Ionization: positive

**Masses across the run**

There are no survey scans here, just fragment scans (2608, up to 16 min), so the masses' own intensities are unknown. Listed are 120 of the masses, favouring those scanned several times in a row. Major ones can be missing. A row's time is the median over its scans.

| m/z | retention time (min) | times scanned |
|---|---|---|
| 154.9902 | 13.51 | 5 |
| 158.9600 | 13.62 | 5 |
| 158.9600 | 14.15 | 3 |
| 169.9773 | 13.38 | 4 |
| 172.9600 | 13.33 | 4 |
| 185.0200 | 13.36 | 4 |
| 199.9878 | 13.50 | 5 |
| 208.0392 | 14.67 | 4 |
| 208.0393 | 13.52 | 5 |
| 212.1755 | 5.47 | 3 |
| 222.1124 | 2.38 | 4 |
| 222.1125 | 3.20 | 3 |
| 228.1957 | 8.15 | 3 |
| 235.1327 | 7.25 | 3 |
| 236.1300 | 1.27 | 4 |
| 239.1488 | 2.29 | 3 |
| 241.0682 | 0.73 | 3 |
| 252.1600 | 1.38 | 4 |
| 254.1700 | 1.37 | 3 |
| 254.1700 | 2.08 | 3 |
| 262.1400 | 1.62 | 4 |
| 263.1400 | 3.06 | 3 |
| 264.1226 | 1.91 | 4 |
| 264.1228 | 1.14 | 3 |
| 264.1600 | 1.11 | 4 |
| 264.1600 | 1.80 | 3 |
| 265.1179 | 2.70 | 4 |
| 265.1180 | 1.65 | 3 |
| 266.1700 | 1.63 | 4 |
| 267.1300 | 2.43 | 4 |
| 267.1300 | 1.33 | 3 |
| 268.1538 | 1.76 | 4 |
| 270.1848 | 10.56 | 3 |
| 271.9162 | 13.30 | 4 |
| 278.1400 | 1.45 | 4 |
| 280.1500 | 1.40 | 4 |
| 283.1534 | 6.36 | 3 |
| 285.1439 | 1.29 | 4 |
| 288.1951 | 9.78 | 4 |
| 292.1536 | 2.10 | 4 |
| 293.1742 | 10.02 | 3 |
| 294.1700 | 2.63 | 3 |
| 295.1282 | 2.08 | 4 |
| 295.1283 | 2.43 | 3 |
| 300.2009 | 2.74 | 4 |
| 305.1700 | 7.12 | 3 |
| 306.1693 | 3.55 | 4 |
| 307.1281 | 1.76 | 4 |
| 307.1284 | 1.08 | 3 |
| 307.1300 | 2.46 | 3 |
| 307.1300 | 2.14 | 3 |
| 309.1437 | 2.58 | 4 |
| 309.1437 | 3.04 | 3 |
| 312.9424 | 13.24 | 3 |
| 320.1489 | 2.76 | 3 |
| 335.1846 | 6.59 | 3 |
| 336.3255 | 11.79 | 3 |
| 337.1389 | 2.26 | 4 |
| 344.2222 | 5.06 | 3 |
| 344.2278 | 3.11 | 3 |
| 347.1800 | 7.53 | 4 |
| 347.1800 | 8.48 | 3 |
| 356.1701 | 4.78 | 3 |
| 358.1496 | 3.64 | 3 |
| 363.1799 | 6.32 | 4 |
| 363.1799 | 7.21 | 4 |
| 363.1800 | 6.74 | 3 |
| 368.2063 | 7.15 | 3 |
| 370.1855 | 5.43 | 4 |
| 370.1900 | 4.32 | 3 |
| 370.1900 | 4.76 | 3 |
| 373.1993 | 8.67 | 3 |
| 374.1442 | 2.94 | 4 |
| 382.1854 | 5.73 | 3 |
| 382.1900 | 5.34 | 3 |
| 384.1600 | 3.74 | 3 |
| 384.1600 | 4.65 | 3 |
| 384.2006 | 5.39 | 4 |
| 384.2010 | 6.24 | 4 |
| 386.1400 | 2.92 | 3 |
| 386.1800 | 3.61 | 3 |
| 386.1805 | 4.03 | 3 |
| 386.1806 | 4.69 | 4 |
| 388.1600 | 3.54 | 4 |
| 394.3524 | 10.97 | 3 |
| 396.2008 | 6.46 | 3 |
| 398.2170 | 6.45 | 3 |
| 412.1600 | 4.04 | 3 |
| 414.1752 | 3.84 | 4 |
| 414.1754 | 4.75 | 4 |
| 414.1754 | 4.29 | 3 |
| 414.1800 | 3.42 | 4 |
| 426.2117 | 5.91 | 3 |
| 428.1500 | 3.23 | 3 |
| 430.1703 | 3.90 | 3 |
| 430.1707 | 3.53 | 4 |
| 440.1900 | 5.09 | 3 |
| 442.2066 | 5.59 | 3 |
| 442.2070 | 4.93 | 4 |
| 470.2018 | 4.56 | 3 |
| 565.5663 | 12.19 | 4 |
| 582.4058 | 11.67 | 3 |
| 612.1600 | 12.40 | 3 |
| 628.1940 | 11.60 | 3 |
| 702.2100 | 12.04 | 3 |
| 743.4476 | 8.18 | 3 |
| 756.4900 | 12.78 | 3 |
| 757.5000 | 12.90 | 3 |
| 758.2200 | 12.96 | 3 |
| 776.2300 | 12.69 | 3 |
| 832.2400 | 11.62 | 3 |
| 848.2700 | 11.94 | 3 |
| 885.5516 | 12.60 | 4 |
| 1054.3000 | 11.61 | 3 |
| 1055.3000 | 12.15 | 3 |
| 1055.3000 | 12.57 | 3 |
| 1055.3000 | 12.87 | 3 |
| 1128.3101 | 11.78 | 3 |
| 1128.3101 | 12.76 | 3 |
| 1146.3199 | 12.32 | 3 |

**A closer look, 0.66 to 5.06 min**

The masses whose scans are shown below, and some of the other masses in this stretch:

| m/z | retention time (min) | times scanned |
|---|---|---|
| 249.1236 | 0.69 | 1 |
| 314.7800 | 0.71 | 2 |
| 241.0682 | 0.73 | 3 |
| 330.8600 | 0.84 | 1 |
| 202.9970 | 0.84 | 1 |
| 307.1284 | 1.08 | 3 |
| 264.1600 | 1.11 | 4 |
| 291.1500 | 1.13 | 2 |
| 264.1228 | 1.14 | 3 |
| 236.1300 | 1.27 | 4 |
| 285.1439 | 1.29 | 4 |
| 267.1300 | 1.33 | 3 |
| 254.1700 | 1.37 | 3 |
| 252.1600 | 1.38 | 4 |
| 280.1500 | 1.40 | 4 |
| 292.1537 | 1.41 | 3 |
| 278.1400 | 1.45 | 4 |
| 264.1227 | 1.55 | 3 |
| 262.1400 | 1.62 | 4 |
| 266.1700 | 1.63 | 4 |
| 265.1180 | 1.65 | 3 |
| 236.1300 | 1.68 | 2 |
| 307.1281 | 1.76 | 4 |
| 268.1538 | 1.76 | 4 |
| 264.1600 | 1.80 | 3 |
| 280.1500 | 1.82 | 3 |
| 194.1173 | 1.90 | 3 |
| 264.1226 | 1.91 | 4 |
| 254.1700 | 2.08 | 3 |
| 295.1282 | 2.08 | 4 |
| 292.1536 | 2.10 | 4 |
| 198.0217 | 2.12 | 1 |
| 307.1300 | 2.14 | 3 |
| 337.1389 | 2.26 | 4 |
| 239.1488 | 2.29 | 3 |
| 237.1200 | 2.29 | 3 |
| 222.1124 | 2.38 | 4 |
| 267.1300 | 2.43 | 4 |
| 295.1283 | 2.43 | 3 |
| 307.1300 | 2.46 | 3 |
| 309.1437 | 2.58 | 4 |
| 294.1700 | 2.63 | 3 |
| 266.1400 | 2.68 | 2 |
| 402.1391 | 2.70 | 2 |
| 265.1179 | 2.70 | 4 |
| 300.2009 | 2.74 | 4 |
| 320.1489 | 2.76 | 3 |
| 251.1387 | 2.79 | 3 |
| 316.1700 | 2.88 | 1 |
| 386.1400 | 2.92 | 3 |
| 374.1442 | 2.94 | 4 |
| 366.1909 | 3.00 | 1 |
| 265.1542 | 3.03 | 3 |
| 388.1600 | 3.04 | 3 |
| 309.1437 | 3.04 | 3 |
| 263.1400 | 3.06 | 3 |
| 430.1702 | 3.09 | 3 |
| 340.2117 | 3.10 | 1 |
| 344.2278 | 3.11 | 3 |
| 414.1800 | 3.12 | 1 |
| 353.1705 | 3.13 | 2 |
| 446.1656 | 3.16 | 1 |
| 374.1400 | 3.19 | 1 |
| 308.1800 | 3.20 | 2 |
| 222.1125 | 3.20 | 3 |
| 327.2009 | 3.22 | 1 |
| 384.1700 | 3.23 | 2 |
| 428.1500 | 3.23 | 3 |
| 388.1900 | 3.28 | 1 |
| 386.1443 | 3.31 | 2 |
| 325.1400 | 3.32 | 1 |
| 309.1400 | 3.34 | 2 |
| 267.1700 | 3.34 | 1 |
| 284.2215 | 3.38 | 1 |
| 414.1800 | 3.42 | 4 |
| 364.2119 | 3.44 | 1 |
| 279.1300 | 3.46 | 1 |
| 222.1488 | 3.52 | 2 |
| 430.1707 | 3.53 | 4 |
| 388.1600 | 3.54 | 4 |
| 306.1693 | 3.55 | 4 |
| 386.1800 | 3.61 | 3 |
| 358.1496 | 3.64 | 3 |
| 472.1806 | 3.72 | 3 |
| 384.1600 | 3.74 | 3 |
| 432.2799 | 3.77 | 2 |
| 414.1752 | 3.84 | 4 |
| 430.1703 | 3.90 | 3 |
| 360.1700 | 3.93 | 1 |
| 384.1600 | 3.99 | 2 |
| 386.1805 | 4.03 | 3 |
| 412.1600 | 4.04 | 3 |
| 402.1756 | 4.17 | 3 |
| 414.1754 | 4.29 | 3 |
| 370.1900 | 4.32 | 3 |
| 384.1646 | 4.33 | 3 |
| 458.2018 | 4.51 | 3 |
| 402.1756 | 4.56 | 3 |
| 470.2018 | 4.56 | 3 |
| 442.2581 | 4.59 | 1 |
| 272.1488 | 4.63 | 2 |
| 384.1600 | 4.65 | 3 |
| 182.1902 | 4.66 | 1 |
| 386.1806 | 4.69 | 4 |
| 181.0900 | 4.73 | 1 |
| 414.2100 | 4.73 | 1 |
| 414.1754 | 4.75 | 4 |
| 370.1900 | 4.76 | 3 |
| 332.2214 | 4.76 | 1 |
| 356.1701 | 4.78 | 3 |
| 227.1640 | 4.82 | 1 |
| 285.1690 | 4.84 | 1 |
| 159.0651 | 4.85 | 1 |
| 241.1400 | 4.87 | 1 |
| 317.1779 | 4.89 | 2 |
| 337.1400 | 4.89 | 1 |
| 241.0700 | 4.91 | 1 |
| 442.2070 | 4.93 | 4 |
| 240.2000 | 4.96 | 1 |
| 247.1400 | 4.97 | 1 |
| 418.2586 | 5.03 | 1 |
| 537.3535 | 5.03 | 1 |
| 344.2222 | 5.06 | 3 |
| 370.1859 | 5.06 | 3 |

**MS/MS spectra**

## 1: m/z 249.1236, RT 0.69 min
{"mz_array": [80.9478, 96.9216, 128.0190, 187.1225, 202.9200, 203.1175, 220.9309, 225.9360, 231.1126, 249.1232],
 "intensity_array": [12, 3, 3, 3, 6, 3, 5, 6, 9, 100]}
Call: Ion formula probably C13H17N2O3+.

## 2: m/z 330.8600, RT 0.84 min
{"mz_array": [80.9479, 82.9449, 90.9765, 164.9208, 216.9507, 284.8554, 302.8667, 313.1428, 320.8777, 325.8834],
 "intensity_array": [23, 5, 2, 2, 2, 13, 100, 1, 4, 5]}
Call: Likely inorganic or metal-containing ion.

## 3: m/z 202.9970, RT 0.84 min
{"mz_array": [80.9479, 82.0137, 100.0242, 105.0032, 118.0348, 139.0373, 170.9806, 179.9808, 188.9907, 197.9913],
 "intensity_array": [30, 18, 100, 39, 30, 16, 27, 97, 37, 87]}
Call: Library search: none. No formula scored well.

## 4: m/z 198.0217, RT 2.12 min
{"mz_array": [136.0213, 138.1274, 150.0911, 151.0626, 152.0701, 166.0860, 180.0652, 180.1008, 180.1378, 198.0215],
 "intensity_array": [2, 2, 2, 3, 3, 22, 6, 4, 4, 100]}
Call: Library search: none. No formula scored well.

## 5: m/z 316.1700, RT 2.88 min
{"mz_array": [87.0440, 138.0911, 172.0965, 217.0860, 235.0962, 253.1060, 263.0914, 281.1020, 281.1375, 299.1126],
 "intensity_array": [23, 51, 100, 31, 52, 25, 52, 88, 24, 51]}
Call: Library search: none. No formula scored well. Fragments with one fitting formula: 172.0965 C8H14NO3+, 138.0911 C8H12NO+, 87.0440 C4H7O2+.

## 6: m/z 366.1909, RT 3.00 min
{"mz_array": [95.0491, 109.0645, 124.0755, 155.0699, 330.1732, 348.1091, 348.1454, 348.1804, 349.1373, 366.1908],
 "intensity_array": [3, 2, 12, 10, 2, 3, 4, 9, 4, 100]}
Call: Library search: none. Ranked ion formulas (unconfirmed): C19H28NO6+ 0.86. Top candidate: [M+H]+ of C19H27NO6. Assuming C19H28NO6+: assigned ions: 348.1804 C19H26NO5+, 155.0699 C8H11O3+, 124.0755 C7H10NO+, 109.0645 C7H9O+, 95.0491 C6H7O+. Mass differences fit H2O to 348.1804.

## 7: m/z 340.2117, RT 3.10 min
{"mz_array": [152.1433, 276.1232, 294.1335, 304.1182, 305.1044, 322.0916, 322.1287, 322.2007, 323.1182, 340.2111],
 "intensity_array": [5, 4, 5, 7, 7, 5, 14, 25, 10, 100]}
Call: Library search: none. No formula scored well. Mass differences fit H2O to 322.2007. Fragments with one fitting formula: 152.1433 C10H18N+.

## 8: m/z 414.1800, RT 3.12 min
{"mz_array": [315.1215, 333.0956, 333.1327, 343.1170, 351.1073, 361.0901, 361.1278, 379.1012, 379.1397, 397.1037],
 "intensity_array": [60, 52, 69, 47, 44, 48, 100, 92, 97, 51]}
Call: Likely metal adduct ion.

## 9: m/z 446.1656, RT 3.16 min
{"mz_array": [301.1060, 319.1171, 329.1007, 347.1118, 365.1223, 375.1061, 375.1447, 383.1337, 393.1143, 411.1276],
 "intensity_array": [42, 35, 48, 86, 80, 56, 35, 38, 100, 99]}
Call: Ion C19H28NO11+, likely [M+NH4]+ of C19H24O11; structure open.
Peak assignments: m/z 411.1276 C19H23O10+ (H2O + NH3 lost); m/z 383.1337 C18H23O9+ (CH5NO2 lost); m/z 375.1061 C19H19O8+; m/z 365.1223 C18H21O8+; m/z 347.1118 C18H19O7+; m/z 329.1007 C18H17O6+; m/z 319.1171 C17H19O6+; m/z 301.1060 C17H17O5+

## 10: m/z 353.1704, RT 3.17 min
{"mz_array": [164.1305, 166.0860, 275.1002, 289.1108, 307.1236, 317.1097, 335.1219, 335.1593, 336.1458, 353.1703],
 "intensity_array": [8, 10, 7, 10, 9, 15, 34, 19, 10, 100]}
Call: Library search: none. No formula scored well. Mass differences fit H2O to 335.1593.

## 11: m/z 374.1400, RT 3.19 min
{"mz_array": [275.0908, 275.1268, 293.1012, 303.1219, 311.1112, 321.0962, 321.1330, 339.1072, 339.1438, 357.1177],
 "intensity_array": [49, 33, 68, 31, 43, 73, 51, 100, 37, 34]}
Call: Probably not a sample metabolite as such: calcium adduct ion, CaC16H29NO4Cl+.

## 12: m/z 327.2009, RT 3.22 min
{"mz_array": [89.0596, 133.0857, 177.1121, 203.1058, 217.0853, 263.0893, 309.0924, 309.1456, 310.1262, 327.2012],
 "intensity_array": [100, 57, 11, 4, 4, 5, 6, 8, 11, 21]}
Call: [M+H]+ of C14H30O8; a weak lead is heptaethylene glycol, OCCOCCOCCOCCOCCOCCOCCO or something close to it.
Candidates for C14H30O8 [M+H]+, with the chance of each: heptaethylene glycol, OCCOCCOCCOCCOCCOCCOCCO, p=14%; none of these, p=86%
Peak assignments: m/z 327.2012 C14H31O8+ (precursor); m/z 177.1121 C8H17O4+; m/z 89.0596 C4H9O2+

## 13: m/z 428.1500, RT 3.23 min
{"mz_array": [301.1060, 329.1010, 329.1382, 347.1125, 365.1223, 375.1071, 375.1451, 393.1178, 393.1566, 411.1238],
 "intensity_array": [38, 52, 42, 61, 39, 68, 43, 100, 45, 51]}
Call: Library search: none. No formula scored well. Mass differences fit NH3 to 411.1238.

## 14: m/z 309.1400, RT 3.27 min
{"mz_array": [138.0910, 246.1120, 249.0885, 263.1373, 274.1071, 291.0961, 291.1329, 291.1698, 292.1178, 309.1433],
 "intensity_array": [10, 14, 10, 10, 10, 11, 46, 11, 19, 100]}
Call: Probably not a sample metabolite as such: calcium adduct ion, CaC10H27N3O3S+.

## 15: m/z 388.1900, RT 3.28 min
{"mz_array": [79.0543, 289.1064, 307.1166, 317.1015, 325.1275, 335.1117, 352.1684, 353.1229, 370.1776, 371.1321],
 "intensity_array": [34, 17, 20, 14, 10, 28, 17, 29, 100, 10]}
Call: Likely metal adduct ion.

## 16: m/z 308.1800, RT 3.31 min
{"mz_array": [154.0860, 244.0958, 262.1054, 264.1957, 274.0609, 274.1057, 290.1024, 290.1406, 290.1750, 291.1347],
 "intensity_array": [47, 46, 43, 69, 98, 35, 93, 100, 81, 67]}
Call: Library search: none. No formula scored well.

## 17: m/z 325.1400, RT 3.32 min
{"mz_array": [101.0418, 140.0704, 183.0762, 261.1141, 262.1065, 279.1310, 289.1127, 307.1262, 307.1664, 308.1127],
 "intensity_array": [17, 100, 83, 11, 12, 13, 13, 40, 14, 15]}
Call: Ion formula probably C15H21N2O6+. A better scan would help confirm this.
Peak assignments: m/z 308.1127 C15H18NO6+ (NH3 lost); m/z 262.1065 C14H16NO4+ (CH5NO2 lost); m/z 183.0762 C8H11N2O3+; m/z 140.0704 C7H10NO2+

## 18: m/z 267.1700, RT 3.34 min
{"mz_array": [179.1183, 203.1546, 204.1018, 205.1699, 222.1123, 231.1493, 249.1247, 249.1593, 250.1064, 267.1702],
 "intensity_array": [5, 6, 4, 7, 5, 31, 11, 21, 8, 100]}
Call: Ion C14H23N2O3+, likely [M+H]+ of C14H22N2O3; structure open.
Peak assignments: m/z 267.1702 C14H23N2O3+ (precursor); m/z 249.1593 C14H21N2O2+ (H2O lost); m/z 231.1493 C14H19N2O+ (2 H2O lost); m/z 222.1123 C12H16NO3+ (C2H7N lost); m/z 205.1699 C13H21N2+ (CH2O3 lost); m/z 204.1018 C12H14NO2+; m/z 203.1546 C13H19N2+ (CH2O2 + H2O lost); m/z 179.1183 C10H15N2O+ (C4H8O2 lost)

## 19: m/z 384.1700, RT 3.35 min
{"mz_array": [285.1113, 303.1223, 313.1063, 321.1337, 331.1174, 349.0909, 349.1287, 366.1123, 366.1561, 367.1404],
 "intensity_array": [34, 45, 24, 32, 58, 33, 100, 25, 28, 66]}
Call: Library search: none. No formula scored well.

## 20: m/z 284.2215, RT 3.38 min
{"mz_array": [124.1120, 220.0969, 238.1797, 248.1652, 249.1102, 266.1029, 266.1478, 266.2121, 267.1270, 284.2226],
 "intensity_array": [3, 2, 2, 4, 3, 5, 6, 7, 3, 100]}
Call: Ion formula probably C16H30NO3+.

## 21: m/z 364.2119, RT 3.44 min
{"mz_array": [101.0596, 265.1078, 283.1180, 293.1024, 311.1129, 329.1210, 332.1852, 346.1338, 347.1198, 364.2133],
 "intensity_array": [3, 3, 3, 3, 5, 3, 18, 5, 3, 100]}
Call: Ion C20H30NO5+, likely [M+H]+ of C20H29NO5; structure open.

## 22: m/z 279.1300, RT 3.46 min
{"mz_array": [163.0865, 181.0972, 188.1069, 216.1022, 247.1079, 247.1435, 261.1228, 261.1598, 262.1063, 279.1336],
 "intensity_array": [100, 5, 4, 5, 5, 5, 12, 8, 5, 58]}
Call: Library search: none. Ranked ion formulas (unconfirmed): C9H19N4O6+ 0.10.

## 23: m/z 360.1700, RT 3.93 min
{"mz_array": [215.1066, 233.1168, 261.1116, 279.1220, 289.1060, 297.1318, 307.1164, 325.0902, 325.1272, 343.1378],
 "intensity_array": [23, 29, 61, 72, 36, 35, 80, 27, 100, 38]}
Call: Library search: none. No formula scored well.

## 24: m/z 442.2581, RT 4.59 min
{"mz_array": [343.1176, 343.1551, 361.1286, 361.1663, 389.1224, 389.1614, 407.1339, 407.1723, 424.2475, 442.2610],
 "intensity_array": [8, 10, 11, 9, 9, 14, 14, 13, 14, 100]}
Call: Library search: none. No formula scored well. Mass differences fit H2O to 424.2475.

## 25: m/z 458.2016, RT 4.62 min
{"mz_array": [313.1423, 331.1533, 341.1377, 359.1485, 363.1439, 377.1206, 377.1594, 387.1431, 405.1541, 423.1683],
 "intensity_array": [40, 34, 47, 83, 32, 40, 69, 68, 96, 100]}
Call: Composition C21H32NO10+; not identified further.
Peak assignments: m/z 405.1541 C21H25O8+ (2 H2O + NH3 lost); m/z 387.1431 C21H23O7+; m/z 377.1594 C20H25O7+; m/z 363.1439 C19H23O7+; m/z 359.1485 C20H23O6+; m/z 341.1377 C20H21O5+; m/z 331.1533 C19H23O5+; m/z 313.1423 C19H21O4+

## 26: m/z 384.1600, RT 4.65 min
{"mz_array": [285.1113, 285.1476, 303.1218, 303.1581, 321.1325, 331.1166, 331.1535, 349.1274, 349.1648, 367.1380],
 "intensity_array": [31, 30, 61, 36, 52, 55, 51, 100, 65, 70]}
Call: Probably not a sample metabolite as such: calcium adduct ion, CaC13H32N2O6S+.

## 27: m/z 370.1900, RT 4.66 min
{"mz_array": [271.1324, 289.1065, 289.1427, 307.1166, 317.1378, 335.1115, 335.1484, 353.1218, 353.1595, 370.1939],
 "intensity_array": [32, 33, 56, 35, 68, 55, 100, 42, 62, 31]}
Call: Probably not a sample metabolite as such: calcium adduct ion, CaC17H32NO5+.

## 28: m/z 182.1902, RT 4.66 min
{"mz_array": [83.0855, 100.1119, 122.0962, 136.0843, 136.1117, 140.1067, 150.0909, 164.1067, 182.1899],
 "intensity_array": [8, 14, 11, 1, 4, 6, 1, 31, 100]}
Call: Composition C12H24N+; not identified further.

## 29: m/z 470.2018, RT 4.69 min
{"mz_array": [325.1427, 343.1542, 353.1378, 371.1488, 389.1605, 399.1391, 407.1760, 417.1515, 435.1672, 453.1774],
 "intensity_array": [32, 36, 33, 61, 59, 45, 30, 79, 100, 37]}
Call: Ion C22H32NO10+, likely [M+NH4]+ of C22H28O10; structure open.

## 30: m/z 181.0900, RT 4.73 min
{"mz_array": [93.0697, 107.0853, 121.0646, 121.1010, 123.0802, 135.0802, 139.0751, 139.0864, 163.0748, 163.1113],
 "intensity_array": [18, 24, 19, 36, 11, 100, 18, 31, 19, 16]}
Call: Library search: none. No formula scored well. Fragments with one fitting formula: 121.1010 C9H13+, 107.0853 C8H11+.

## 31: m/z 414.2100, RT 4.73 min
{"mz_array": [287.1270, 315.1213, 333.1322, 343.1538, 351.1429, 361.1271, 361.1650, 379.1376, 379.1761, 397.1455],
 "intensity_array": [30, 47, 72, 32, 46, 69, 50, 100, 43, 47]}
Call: Ion C20H32NO8+, likely [M+NH4]+ of C20H28O8; structure open.
Peak assignments: m/z 361.1650 C20H25O6+ (2 H2O + NH3 lost); m/z 351.1429 C18H23O7+; m/z 343.1538 C20H23O5+; m/z 333.1322 C18H21O6+; m/z 315.1213 C18H19O5+; m/z 287.1270 C17H19O4+

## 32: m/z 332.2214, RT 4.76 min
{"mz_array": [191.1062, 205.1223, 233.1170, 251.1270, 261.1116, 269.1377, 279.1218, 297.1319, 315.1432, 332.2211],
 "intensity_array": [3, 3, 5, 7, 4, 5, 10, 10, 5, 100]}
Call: Ion formula probably C20H30NO3+. A better scan would help confirm this.
Peak assignments: m/z 332.2211 C20H30NO3+ (precursor); m/z 233.1170 C14H17O3+ (C6H13N lost); m/z 205.1223 C13H17O2+; m/z 191.1062 C12H15O2+

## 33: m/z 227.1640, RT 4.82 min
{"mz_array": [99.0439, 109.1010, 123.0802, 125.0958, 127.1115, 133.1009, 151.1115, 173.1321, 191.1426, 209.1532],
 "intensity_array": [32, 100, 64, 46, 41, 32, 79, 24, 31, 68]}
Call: Ion C13H23O3+, likely [M+H]+ of C13H22O3; structure open.
Candidates for C13H22O3 [M+H]+, with the chance of each: 6,6-dimethyl-2,5,10-undecanetrione, CC(=O)CCCC(C)(C)C(=O)CCC(C)=O, p=19%; none of these, p=81%
Peak assignments: m/z 209.1532 C13H21O2+ (H2O lost); m/z 191.1426 C13H19O+ (2 H2O lost); m/z 173.1321 C13H17+ (3 H2O lost); m/z 151.1115 C10H15O+ (C3H8O2 lost); m/z 127.1115 C8H15O+; m/z 125.0958 C8H13O+; m/z 123.0802 C8H11O+; m/z 109.1010 C8H13+; m/z 99.0439 C5H7O2+

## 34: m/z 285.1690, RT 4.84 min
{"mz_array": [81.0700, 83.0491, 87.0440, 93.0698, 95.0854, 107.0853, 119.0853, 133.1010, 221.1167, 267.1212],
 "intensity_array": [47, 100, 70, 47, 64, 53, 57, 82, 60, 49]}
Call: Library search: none. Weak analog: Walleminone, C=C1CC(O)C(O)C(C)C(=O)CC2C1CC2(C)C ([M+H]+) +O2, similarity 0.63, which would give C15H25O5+. Ranked ion formulas (unconfirmed): C15H25O5+ 0.61. Assuming C15H25O5+: assigned ions: 221.1167 C13H17O3+, 119.0853 C9H11+, 107.0853 C8H11+, 95.0854 C7H11+, 93.0698 C7H9+, 87.0440 C4H7O2+, 83.0491 C5H7O+, 81.0700 C6H9+.

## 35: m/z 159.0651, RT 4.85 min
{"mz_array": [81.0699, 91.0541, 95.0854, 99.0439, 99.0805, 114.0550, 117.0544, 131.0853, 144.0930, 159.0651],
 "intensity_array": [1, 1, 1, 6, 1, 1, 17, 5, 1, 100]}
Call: Ion C7H11O4+, likely [M+H]+ of C7H10O4; structure open.
Peak assignments: m/z 159.0651 C7H11O4+ (precursor); m/z 117.0544 C5H9O3+ (C2H2O lost); m/z 99.0439 C5H7O2+ (C2H4O2 lost)

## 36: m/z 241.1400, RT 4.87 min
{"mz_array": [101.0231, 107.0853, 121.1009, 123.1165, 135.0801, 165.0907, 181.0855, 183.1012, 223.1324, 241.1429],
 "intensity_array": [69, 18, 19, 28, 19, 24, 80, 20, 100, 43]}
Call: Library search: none. No formula scored well.

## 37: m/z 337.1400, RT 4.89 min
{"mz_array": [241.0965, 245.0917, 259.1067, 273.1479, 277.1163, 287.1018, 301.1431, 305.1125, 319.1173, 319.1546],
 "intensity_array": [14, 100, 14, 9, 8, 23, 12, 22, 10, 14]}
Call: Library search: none. No formula scored well.

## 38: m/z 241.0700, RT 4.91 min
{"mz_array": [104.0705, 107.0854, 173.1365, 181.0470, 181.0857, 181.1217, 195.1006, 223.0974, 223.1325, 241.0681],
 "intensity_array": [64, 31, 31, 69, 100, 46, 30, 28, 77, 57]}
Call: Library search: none. No formula scored well. Fragments with one fitting formula: 107.0854 C8H11+, 104.0705 C4H10NO2+.

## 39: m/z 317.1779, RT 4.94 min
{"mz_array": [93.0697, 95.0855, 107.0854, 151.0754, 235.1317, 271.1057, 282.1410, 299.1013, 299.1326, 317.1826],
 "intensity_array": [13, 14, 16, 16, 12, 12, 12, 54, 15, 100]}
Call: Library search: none. No formula scored well. Mass differences fit H2O + NH3 to 282.1410. Fragments with one fitting formula: 107.0854 C8H11+, 95.0855 C7H11+, 93.0697 C7H9+.

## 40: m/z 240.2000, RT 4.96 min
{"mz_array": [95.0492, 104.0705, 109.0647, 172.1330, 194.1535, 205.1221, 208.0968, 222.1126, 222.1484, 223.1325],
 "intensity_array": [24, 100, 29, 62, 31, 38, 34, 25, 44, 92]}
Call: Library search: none. No formula scored well.

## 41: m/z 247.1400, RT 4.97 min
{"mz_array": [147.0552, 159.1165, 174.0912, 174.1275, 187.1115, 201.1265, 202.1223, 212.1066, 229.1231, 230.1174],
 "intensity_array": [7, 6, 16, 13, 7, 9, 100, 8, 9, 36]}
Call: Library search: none. No formula scored well. Fragments with one fitting formula: 174.1275 C12H16N+.

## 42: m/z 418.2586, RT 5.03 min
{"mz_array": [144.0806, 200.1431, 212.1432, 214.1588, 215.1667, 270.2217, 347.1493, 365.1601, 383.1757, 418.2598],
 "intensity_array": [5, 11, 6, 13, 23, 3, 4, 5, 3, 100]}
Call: Ion C24H36NO5+, likely [M+H]+ of C24H35NO5; structure open.
Peak assignments: m/z 418.2598 C24H36NO5+ (precursor); m/z 270.2217 C19H28N+; m/z 215.1667 C15H21N+•; m/z 214.1588 C15H20N+; m/z 212.1432 C15H18N+; m/z 200.1431 C14H18N+; m/z 144.0806 C10H10N+

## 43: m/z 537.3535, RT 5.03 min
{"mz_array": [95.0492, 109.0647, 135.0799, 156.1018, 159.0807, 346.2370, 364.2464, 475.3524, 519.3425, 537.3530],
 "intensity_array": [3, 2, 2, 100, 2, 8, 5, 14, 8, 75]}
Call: Ion formula probably C29H49N2O7+.
Peak assignments: m/z 537.3530 C29H49N2O7+ (precursor); m/z 519.3425 C29H47N2O6+ (H2O lost); m/z 475.3524 C28H47N2O4+ (CH2O3 lost); m/z 364.2464 C21H34NO4+; m/z 346.2370 C21H32NO3+; m/z 156.1018 C8H14NO2+

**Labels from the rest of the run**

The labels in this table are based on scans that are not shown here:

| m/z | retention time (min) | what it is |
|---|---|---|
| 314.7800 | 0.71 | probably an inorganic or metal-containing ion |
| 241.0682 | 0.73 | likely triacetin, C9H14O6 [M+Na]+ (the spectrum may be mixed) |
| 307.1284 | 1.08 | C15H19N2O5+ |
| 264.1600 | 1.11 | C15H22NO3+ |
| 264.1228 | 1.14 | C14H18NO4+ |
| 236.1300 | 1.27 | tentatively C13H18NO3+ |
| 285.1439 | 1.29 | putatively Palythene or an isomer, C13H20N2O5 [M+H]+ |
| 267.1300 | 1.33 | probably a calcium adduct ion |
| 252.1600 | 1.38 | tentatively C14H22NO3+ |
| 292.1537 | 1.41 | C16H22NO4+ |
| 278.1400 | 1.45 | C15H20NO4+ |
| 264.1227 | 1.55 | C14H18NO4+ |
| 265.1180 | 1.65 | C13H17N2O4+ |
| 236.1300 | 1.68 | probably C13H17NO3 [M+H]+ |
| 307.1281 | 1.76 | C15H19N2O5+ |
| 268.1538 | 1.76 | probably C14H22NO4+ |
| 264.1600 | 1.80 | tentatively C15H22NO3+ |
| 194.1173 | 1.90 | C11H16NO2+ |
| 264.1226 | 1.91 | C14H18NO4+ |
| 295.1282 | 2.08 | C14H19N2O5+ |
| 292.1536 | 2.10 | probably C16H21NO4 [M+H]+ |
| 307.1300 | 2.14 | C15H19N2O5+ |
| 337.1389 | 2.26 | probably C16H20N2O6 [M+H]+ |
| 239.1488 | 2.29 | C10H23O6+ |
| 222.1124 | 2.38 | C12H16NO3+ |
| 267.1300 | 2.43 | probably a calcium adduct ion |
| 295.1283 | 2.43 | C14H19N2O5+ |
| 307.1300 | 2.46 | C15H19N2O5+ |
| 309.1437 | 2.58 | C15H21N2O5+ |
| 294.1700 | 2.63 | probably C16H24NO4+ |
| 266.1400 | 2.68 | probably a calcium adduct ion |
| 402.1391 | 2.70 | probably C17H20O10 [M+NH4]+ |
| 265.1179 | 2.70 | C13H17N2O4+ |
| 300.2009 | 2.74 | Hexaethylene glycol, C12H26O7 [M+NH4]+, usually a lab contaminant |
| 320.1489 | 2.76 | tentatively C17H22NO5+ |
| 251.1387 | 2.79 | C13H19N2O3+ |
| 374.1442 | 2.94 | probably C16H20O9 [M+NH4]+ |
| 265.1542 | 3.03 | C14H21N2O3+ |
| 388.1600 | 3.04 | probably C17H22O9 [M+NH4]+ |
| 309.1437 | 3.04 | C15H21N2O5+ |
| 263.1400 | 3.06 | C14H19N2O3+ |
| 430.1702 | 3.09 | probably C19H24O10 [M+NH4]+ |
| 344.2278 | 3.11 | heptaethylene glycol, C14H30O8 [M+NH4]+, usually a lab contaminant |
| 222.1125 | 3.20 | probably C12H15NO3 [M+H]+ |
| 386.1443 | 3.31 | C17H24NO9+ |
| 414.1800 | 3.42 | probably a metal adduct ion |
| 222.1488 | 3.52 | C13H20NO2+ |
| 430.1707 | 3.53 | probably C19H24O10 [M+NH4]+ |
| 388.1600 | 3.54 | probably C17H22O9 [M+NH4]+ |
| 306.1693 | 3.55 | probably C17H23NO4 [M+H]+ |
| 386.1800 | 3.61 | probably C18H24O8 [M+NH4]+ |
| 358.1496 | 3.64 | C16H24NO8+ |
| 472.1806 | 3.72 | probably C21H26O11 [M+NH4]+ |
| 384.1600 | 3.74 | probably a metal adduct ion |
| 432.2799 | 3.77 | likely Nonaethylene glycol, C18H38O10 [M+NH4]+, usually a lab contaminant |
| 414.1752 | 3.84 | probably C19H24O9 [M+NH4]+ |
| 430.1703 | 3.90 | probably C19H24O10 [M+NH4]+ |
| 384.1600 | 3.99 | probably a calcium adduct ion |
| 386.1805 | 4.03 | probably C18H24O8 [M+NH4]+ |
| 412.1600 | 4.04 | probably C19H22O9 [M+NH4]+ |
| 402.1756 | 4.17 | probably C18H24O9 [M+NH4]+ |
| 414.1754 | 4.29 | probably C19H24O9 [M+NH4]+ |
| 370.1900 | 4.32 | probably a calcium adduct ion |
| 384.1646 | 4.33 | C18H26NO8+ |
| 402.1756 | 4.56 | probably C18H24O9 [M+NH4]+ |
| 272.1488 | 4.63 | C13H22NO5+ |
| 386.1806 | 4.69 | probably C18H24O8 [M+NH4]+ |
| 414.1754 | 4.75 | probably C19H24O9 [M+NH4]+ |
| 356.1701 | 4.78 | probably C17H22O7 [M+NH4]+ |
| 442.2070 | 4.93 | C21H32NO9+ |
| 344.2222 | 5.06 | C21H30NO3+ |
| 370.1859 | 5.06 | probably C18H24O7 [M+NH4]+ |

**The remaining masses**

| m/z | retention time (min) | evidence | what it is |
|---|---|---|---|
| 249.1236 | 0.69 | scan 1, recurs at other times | tentatively C13H17N2O3+ (perhaps background, or a peak's tail) |
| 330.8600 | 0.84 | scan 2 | probably an inorganic or metal-containing ion |
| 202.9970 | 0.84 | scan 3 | no label |
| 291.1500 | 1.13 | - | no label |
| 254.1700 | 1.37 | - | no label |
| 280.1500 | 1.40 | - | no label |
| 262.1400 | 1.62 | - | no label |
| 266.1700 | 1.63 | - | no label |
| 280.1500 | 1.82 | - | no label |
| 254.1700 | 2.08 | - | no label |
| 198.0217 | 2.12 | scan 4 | no label |
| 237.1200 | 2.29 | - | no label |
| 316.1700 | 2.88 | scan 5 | no label |
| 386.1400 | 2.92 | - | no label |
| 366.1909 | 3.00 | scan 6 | no label |
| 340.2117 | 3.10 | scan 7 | no label |
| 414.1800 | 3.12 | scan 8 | probably a metal adduct ion |
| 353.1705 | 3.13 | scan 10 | no label |
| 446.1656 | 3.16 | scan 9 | probably C19H24O11 [M+NH4]+ |
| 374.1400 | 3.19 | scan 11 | probably a calcium adduct ion |
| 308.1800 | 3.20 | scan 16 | no label |
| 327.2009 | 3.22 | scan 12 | tentatively heptaethylene glycol or an isomer, C14H30O8 [M+H]+, usually a lab contaminant |
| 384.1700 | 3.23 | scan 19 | no label |
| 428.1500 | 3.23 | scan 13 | no label |
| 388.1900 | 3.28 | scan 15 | probably a metal adduct ion |
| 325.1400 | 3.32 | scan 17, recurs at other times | tentatively C15H21N2O6+ (perhaps background, or a peak's tail) |
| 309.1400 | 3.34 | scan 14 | probably a calcium adduct ion |
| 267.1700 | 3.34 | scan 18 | probably C14H22N2O3 [M+H]+ |
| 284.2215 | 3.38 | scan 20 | tentatively C16H30NO3+ |
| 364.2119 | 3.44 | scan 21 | probably C20H29NO5 [M+H]+ |
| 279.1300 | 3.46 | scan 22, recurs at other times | no label (perhaps background, or a peak's tail) |
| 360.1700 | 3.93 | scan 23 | no label |
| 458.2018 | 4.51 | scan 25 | C21H32NO10+ |
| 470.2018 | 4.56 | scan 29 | probably C22H28O10 [M+NH4]+ |
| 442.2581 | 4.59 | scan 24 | no label |
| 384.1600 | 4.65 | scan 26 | probably a calcium adduct ion |
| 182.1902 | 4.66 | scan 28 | probably C12H24N+ |
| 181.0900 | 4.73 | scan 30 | no label |
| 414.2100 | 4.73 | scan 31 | probably C20H28O8 [M+NH4]+ |
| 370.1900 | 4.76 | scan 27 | probably a calcium adduct ion |
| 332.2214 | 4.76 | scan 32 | tentatively C20H30NO3+ |
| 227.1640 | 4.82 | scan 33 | probably C13H22O3 [M+H]+ |
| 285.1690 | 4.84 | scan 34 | no label |
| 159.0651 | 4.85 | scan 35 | probably C7H10O4 [M+H]+ |
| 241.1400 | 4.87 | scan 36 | no label |
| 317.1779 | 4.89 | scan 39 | no label |
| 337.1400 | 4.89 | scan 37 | no label |
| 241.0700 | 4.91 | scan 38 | no label |
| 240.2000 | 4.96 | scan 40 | no label |
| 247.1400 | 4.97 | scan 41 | no label |
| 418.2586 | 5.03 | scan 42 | probably C24H35NO5 [M+H]+ |
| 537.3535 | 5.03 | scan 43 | tentatively C29H49N2O7+ |